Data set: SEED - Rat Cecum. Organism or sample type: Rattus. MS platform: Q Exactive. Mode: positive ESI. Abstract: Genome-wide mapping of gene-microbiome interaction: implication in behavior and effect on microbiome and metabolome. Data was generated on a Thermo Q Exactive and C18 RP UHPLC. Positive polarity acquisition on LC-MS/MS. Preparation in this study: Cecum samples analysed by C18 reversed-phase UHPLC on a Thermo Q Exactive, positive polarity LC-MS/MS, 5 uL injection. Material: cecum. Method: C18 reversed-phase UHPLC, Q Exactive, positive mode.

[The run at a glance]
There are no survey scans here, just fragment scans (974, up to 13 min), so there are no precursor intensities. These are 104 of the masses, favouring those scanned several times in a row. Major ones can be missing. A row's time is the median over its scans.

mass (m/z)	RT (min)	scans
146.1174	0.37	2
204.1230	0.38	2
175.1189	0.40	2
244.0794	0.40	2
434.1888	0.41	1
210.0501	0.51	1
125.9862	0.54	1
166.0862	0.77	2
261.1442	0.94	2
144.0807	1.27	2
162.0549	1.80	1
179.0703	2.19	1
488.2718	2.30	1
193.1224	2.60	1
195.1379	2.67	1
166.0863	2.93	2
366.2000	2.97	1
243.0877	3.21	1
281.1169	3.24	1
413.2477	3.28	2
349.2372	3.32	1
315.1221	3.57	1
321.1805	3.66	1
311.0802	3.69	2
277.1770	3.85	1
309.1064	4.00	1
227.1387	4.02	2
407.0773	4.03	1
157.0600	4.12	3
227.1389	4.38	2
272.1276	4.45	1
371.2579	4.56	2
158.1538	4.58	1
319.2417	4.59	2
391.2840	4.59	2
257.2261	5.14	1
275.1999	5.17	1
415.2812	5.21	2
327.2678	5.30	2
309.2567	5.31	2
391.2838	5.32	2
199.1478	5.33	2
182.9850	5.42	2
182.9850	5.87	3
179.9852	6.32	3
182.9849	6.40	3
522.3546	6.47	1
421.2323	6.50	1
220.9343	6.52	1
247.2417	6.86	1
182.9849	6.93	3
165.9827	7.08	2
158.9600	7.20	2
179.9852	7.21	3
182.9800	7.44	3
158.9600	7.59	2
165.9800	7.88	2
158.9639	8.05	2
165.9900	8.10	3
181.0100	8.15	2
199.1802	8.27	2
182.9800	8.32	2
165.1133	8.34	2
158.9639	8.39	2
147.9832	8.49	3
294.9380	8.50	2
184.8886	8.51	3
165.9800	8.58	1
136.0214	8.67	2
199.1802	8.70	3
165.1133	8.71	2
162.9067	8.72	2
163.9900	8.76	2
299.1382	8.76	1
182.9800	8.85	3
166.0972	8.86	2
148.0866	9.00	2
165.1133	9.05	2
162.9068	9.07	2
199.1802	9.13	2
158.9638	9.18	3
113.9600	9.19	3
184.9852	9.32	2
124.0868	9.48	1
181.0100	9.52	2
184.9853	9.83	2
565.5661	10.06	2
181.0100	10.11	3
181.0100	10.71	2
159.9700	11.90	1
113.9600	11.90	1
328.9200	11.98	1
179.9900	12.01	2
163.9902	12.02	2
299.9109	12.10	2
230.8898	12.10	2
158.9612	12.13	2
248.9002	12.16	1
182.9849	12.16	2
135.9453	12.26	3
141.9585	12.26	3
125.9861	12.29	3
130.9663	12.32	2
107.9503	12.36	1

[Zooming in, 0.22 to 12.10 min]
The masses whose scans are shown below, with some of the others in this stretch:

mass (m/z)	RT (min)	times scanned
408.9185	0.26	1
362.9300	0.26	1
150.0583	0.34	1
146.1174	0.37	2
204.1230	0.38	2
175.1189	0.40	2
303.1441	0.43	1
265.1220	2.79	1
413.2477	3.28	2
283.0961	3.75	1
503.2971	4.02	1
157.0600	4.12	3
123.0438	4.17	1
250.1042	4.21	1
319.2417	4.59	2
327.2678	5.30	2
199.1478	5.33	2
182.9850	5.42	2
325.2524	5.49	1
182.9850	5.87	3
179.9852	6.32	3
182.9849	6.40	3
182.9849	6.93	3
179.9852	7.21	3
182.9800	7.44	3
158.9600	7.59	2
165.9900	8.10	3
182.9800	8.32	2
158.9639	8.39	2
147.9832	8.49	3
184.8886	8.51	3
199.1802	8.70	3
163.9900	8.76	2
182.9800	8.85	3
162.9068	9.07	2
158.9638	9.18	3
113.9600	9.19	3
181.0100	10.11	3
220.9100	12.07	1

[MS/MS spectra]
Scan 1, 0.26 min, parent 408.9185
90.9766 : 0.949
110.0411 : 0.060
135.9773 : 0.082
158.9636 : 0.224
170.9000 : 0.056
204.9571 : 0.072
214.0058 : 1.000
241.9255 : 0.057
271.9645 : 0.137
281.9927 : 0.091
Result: Reads as inorganic or metal-containing ion.

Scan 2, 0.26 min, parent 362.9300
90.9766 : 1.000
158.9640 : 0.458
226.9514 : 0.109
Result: Reads as salt cluster ion.

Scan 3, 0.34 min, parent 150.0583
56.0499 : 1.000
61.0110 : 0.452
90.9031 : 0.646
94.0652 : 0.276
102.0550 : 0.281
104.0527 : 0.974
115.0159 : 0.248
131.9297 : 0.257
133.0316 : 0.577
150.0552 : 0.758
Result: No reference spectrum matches. No confident formula. Precursor loses NH3 to 133.0316, CH2O2 to 104.0527, CH4S to 102.0550. By mass alone: 102.0550 C4H8NO2+, 56.0499 C3H6N+.

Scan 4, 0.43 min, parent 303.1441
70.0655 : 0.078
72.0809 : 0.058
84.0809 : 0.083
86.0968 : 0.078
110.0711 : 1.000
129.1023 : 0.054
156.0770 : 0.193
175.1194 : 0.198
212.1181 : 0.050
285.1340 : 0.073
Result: Ion C15H19N4O3+, likely [M+H]+ of C15H18N4O3; structure open.
Annotated peaks: 285.1340 C15H17N4O2+; 212.1181 C13H14N3+; 156.0770 C6H10N3O2+; 129.1023 C6H13N2O+; 110.0711 C5H8N3+; 86.0968 C5H12N+; 84.0809 C5H10N+; 72.0809 C4H10N+; 70.0655 C4H8N+
Structure candidates for C15H18N4O3 [M+H]+, most likely first: Histidinyl-Phenylalanine, NC(Cc1cnc[nH]1)C(=O)NC(Cc1ccccc1)C(=O)O: 16%; Phe-his, NC(Cc1ccccc1)C(=O)NC(Cc1cnc[nH]1)C(=O)O: 6%; none of these: 78%

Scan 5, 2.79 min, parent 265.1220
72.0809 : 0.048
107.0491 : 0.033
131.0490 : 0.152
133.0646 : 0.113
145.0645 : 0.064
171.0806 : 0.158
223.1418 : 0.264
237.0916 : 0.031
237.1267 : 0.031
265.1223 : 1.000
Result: Composition C18H17O2+; not identified further.
Annotated peaks: 265.1223 C18H17O2+ (precursor); 237.1267 C17H17O+; 237.0916 C16H13O2+; 171.0806 C12H11O+; 145.0645 C10H9O+; 133.0646 C9H9O+; 131.0490 C9H7O+; 107.0491 C7H7O+

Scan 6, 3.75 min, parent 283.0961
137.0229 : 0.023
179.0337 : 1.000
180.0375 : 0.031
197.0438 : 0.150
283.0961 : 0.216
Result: Ion C17H15O4+, likely [M+H]+ of C17H14O4; structure open.
Annotated peaks: 283.0961 C17H15O4+ (precursor); 179.0337 C9H7O4+

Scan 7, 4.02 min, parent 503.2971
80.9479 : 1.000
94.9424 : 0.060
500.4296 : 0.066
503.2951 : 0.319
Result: Composition C27H44NaO7+; not identified further. A better scan would help confirm this. Much of the strong signal is not assigned to this ion.

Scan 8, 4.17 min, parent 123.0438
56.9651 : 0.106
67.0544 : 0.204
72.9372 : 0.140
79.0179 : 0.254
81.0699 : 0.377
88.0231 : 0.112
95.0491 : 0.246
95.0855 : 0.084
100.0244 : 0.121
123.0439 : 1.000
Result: Ion C7H7O2+, likely [M+H]+ of C7H6O2; structure open.

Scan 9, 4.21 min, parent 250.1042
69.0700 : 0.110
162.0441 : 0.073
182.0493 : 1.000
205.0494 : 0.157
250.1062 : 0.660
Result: Tentative composition C11H17NNaO4+. This ion alone may not settle the call. Much of the strong signal is not assigned to this ion.

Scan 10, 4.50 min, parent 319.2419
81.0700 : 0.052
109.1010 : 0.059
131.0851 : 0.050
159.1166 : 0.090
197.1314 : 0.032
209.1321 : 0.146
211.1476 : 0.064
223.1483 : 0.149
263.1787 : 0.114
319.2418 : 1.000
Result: Tentative composition C24H31+.
Annotated peaks: 319.2418 C24H31+ (precursor); 263.1787 C20H23+; 223.1483 C17H19+; 211.1476 C16H19+; 209.1321 C16H17+; 197.1314 C15H17+; 159.1166 C12H15+; 131.0851 C10H11+; 109.1010 C8H13+; 81.0700 C6H9+

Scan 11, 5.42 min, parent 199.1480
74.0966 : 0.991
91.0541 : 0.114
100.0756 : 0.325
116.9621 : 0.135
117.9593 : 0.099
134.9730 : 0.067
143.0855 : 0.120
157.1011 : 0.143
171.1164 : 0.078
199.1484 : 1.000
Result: Tentative composition C15H19+. May be an in-source fragment.

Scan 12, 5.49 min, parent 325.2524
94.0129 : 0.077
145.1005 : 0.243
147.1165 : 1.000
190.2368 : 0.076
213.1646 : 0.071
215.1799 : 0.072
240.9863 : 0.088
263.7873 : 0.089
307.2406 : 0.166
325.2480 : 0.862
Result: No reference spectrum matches. Ranked ion formulas (unconfirmed): C23H33O+, score 0.93. Under C23H33O+: peaks explained: 307.2406 C23H31+, 215.1799 C16H23+, 147.1165 C11H15+, 145.1005 C11H13+.

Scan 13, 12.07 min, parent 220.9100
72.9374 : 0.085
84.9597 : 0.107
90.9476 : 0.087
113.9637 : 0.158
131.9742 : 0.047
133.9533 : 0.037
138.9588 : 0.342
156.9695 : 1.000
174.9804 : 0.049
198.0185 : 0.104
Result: Reads as inorganic or metal-containing ion.

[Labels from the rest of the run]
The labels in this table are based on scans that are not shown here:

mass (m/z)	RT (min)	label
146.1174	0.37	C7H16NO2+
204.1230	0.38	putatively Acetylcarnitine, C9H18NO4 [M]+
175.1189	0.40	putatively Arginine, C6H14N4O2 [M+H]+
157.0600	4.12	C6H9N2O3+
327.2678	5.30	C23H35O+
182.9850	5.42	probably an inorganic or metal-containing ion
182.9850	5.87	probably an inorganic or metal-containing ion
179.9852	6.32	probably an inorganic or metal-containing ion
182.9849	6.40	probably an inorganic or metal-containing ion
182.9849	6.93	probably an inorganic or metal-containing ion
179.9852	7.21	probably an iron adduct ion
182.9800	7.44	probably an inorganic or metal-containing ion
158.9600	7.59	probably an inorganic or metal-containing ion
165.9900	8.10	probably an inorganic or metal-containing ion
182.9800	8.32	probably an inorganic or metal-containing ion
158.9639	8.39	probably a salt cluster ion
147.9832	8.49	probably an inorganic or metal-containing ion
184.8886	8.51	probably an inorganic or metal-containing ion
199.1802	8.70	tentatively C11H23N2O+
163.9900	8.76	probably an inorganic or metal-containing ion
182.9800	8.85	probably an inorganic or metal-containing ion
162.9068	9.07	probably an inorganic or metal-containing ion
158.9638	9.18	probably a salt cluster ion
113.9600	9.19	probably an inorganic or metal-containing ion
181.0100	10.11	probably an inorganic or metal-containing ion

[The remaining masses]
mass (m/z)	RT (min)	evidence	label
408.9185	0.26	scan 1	probably an inorganic or metal-containing ion
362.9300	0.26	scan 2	probably a salt cluster ion
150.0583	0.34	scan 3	not assigned
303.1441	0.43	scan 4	probably C15H18N4O3 [M+H]+
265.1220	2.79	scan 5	C18H17O2+
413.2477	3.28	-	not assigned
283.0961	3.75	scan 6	probably C17H14O4 [M+H]+
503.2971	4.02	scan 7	probably C27H44NaO7+ (the spectrum may be mixed)
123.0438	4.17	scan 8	probably C7H6O2 [M+H]+
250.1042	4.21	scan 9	tentatively C11H17NNaO4+ (the spectrum may be mixed)
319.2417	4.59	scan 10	tentatively C24H31+
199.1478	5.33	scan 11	tentatively C15H19+
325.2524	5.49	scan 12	not assigned
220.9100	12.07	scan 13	probably an inorganic or metal-containing ion